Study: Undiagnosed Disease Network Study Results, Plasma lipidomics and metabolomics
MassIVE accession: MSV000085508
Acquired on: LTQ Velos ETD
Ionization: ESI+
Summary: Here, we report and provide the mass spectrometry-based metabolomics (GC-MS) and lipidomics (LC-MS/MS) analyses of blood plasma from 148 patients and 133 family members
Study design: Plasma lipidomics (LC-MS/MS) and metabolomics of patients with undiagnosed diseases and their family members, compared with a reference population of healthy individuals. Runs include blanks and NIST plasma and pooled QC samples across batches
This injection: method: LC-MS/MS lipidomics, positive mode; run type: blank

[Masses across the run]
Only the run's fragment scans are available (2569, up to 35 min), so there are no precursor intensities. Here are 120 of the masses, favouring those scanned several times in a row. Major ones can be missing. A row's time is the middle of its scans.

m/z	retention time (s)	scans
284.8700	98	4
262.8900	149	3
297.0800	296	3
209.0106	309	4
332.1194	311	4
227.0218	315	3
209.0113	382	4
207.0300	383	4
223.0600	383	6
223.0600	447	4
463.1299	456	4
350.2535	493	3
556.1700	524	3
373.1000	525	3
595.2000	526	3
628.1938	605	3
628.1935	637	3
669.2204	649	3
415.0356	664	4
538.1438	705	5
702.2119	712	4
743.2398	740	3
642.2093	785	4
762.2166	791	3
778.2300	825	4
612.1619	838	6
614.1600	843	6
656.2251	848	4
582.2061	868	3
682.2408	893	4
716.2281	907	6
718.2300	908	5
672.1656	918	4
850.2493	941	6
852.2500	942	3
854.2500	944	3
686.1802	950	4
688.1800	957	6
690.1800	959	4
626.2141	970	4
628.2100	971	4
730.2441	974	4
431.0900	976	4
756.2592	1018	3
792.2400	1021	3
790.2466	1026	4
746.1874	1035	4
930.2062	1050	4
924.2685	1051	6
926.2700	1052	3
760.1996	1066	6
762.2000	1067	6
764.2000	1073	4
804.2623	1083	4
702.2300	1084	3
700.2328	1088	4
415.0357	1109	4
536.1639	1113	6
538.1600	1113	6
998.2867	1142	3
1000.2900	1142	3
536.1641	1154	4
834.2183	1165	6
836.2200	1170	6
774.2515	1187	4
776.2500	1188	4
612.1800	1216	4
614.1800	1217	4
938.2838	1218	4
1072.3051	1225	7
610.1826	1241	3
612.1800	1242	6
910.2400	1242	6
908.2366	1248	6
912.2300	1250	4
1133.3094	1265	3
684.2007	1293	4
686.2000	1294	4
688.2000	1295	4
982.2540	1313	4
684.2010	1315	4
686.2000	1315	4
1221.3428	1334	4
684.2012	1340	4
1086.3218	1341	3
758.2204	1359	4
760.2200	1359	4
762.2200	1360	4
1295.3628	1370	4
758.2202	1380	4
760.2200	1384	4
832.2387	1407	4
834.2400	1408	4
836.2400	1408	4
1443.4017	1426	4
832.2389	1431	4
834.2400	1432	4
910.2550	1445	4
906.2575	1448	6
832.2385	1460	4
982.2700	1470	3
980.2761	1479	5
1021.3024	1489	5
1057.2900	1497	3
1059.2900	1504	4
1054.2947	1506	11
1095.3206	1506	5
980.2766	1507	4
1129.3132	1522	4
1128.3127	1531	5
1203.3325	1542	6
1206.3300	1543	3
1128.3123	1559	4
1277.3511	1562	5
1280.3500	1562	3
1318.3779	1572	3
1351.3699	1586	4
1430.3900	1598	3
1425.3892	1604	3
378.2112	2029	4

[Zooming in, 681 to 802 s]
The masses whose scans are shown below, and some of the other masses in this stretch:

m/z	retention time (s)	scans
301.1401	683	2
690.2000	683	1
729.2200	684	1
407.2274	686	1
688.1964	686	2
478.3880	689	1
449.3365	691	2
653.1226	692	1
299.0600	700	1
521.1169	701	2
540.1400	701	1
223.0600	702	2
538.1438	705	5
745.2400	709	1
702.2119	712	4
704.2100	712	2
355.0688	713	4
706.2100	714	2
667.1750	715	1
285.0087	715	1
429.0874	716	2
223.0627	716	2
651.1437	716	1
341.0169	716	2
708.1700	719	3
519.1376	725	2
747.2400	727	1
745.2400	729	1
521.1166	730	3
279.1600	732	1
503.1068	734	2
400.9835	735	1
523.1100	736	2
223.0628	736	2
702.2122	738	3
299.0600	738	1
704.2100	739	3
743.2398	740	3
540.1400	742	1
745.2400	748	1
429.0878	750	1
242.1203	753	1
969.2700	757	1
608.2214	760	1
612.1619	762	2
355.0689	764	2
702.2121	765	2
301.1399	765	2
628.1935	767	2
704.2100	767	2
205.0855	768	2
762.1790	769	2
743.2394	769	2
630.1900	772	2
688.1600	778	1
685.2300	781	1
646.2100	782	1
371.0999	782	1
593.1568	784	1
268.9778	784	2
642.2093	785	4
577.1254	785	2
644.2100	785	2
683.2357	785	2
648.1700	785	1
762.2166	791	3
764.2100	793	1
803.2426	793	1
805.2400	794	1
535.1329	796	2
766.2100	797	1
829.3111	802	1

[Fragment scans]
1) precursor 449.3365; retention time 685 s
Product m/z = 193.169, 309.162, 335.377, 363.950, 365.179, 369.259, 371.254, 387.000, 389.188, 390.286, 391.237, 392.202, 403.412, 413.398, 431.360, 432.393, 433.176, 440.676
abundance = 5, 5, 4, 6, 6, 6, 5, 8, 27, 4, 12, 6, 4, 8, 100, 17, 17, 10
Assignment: Best ion formula, uncertain: C26H45N2O4+. This scan alone may not settle the call. Some main peaks are unassigned, so the spectrum may be mixed.

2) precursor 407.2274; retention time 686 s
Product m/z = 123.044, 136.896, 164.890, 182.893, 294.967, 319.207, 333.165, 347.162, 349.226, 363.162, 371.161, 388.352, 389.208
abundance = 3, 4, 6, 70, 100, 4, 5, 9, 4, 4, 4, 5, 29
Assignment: Best ion formula, uncertain: C20H39O4S2+. This scan alone may not settle the call. Some main peaks are unassigned, so the spectrum may be mixed.

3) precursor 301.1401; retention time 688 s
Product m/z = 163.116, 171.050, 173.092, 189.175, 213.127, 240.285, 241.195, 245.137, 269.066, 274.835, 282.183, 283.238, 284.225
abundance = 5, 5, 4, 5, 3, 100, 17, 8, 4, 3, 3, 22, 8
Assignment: Composition C16H22NaO4+; not identified further. Another ion of the same compound would help confirm this.

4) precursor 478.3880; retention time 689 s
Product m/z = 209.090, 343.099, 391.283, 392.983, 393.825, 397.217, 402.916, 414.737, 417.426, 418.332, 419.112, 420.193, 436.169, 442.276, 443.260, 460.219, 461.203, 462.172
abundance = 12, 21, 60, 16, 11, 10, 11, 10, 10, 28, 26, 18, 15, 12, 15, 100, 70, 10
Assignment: Best ion formula, uncertain: C29H52NO4+. Some main peaks are unassigned, so the spectrum may be mixed.

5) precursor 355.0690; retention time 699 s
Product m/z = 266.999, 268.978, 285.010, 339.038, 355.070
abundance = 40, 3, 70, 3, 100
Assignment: Likely siloxane background ion. (p = 0.95)

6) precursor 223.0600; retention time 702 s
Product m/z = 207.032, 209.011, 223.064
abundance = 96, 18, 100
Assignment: Likely siloxane background ion. (p = 0.95)

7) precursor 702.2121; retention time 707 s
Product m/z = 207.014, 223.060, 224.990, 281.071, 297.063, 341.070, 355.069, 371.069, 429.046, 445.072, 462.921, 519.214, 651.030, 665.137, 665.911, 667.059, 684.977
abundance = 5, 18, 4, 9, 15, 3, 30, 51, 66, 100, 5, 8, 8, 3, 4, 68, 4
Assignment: Likely siloxane background ion. This scan alone may not settle the call. (p = 0.93)

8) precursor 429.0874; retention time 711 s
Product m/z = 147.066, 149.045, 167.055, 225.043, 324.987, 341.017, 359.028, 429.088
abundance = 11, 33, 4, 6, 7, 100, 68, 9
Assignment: Likely siloxane background ion. (p = 0.95)

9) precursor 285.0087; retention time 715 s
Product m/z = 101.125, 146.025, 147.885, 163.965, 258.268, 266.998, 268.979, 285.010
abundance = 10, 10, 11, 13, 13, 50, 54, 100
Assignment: Neutral losses: H2O to 266.998. Tentative formulas, best first: C11H10ClN2O3S+ 0.33.

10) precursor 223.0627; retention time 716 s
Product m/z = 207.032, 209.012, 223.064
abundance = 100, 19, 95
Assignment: Best ion formula, uncertain: C11H12ClN2O+. (p = 0.64).
Peak formulas, by exact mass:
  223.064: precursor
  207.032: C10H8ClN2O+ (loss of CH4)

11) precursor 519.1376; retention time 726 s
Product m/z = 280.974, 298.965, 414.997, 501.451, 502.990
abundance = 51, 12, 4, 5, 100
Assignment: Likely siloxane background ion. This scan alone may not settle the call. (p = 0.93)

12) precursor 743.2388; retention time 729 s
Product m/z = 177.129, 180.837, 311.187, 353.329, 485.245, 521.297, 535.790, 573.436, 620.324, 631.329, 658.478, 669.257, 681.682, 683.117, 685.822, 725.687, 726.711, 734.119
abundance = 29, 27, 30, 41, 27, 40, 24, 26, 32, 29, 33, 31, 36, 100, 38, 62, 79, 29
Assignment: Best ion formula, uncertain: C33H43O19+. This scan alone may not settle the call. Some main peaks are unassigned, so the spectrum may be mixed.

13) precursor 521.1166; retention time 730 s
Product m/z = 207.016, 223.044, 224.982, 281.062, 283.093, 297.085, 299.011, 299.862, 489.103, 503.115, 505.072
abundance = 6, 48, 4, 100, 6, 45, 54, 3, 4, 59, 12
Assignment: Likely siloxane background ion. This scan alone may not settle the call. (p = 0.93)

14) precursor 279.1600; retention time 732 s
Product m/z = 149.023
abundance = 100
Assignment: C16H23O4+; most likely C16H22O4 as [M+H]+. No structure assigned. (p = 0.75). Class: Benzene and substituted derivatives. This scan alone may not settle the call.
Peak formulas, by exact mass:
  149.023: C8H5O3+
Chance of each structure for C16H22O4 [M+H]+:
  Dibutyl phthalate, CCCCOC(=O)c1ccccc1C(=O)OCCCC (0.24)
  Diisobutyl phthalate, CC(C)COC(=O)c1ccccc1C(=O)OCC(C)C (0.06)
  Octyl hydrogen phthalate, CCCCCCCCOC(=O)c1ccccc1C(=O)O (0.05)
  not listed (0.65)

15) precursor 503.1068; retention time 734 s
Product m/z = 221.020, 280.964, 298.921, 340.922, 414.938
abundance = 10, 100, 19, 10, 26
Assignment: Likely inorganic or metal-containing ion. (p = 0.80)

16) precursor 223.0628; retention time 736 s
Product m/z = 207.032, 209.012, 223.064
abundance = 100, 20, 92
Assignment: Likely siloxane background ion. (p = 0.95)

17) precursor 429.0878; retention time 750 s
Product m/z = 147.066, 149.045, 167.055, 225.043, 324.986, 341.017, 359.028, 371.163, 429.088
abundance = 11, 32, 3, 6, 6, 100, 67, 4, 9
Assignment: Likely siloxane background ion. (p = 0.95)

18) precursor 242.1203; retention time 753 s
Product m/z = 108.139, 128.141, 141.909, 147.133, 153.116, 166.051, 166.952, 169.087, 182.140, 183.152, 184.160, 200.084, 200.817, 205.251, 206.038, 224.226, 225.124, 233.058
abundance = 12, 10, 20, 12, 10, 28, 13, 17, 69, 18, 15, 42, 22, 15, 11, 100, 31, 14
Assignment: Best ion formula, uncertain: C12H20NO2S+. This scan alone may not settle the call. Some main peaks are unassigned, so the spectrum may be mixed.

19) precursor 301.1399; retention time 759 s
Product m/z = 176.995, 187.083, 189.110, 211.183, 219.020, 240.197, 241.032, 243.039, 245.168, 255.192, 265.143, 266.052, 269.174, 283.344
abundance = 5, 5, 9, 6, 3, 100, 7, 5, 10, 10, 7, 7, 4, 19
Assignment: Best ion formula, uncertain: C16H22NaO4+. This scan alone may not settle the call.

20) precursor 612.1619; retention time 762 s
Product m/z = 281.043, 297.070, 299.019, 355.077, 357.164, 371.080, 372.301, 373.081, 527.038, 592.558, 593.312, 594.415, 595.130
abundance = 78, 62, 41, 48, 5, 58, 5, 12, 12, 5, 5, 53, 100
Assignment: Likely siloxane background ion. This scan alone may not settle the call. (p = 0.93)

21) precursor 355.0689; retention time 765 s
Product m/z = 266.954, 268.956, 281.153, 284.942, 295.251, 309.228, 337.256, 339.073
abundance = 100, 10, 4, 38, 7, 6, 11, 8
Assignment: Likely siloxane background ion. This scan alone may not settle the call. (p = 0.93)

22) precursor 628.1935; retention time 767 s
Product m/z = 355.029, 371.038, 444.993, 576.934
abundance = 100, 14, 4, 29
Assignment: Likely siloxane background ion. This scan alone may not settle the call. (p = 0.93)

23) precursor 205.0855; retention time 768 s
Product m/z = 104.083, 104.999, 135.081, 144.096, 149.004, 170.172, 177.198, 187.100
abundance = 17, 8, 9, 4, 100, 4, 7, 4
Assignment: Best ion formula, uncertain: C12H13O3+. This scan alone may not settle the call. Some main peaks are unassigned, so the spectrum may be mixed.

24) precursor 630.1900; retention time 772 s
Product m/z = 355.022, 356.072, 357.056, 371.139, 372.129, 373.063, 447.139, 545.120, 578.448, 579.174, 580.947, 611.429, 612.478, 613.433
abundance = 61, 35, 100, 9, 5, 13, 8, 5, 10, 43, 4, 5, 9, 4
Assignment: Likely siloxane background ion. This scan alone may not settle the call. (p = 0.93)

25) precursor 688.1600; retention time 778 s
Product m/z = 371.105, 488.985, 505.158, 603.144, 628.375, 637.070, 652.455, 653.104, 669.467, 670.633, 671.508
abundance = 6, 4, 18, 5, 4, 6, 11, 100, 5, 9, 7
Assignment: Likely siloxane background ion. This scan alone may not settle the call. (p = 0.88)

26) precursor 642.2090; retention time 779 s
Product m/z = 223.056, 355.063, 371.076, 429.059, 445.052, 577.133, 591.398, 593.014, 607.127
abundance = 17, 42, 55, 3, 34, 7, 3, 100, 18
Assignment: Likely siloxane background ion. This scan alone may not settle the call. (p = 0.93)

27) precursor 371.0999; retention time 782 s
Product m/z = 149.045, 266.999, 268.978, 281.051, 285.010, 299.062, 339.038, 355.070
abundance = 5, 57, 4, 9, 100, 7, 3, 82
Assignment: Likely siloxane background ion. This scan alone may not settle the call. (p = 0.93)

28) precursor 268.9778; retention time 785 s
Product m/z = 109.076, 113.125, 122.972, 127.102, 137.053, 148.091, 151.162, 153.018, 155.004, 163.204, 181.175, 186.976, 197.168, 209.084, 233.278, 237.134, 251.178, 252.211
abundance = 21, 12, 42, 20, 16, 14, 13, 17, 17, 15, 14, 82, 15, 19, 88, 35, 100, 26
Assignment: Likely inorganic or metal-containing ion. This scan alone may not settle the call. (p = 0.78)

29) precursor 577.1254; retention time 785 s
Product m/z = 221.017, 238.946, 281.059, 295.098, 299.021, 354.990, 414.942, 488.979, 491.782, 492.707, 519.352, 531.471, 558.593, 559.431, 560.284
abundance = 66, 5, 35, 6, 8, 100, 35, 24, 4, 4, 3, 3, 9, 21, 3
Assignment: Likely siloxane background ion. This scan alone may not settle the call. (p = 0.93)

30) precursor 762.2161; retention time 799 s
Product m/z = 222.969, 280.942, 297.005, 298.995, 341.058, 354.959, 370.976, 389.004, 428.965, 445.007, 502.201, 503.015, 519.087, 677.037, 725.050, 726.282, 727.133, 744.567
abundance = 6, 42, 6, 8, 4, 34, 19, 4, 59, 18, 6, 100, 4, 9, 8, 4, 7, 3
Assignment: Likely siloxane background ion. This scan alone may not settle the call. (p = 0.93)

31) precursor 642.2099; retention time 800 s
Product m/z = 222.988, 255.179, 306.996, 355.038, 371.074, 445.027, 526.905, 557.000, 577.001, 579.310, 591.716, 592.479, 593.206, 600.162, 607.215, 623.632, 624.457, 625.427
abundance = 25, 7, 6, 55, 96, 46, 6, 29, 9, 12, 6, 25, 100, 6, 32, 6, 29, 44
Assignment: Likely siloxane background ion. This scan alone may not settle the call. (p = 0.93)

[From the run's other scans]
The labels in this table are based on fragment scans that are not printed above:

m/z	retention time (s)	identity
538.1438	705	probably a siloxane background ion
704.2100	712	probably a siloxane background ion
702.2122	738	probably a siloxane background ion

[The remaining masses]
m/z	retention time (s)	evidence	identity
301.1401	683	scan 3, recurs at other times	probably C16H22NaO4+ (perhaps background, or a peak's tail)
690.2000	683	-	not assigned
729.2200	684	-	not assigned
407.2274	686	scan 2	tentatively C20H39O4S2+ (the spectrum may be mixed)
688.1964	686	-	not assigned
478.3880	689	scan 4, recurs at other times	tentatively C29H52NO4+ (the spectrum may be mixed) (perhaps background, or a peak's tail)
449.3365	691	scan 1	tentatively C26H45N2O4+ (the spectrum may be mixed)
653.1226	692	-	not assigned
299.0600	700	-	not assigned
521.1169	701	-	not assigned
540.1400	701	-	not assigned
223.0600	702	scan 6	probably a siloxane background ion
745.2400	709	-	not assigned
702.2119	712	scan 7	probably a siloxane background ion
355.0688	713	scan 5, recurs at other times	probably a siloxane background ion (perhaps background, or a peak's tail)
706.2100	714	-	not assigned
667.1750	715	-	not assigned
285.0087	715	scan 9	not assigned
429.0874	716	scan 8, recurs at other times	probably a siloxane background ion (perhaps background, or a peak's tail)
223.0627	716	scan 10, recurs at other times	tentatively C11H12ClN2O+ (perhaps background, or a peak's tail)
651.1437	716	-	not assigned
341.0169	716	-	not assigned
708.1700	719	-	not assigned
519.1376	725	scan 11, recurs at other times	probably a siloxane background ion (perhaps background, or a peak's tail)
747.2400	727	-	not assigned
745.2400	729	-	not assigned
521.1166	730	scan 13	probably a siloxane background ion
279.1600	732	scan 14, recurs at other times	probably C16H22O4 [M+H]+ (perhaps background, or a peak's tail)
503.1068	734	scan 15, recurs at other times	probably an inorganic or metal-containing ion (perhaps background, or a peak's tail)
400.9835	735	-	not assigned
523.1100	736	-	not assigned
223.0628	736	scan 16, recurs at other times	probably a siloxane background ion (perhaps background, or a peak's tail)
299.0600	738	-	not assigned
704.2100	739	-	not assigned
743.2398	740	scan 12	tentatively C33H43O19+ (the spectrum may be mixed)
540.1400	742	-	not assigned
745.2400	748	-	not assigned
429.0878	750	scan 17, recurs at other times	probably a siloxane background ion (perhaps background, or a peak's tail)
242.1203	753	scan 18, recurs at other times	tentatively C12H20NO2S+ (the spectrum may be mixed) (perhaps background, or a peak's tail)
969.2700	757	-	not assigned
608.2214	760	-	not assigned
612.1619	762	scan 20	probably a siloxane background ion
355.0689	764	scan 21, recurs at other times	probably a siloxane background ion (perhaps background, or a peak's tail)
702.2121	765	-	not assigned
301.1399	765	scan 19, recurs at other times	tentatively C16H22NaO4+ (perhaps background, or a peak's tail)
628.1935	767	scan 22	probably a siloxane background ion
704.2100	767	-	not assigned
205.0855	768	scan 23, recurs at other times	tentatively C12H13O3+ (the spectrum may be mixed) (perhaps background, or a peak's tail)
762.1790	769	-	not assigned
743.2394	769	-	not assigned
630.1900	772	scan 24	probably a siloxane background ion
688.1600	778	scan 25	probably a siloxane background ion
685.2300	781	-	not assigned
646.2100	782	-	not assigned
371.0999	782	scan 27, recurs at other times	probably a siloxane background ion (perhaps background, or a peak's tail)
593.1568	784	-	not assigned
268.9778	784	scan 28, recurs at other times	probably an inorganic or metal-containing ion (perhaps background, or a peak's tail)
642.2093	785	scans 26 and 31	probably a siloxane background ion
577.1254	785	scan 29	probably a siloxane background ion
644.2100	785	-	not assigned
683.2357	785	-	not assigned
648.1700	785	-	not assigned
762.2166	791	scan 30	probably a siloxane background ion
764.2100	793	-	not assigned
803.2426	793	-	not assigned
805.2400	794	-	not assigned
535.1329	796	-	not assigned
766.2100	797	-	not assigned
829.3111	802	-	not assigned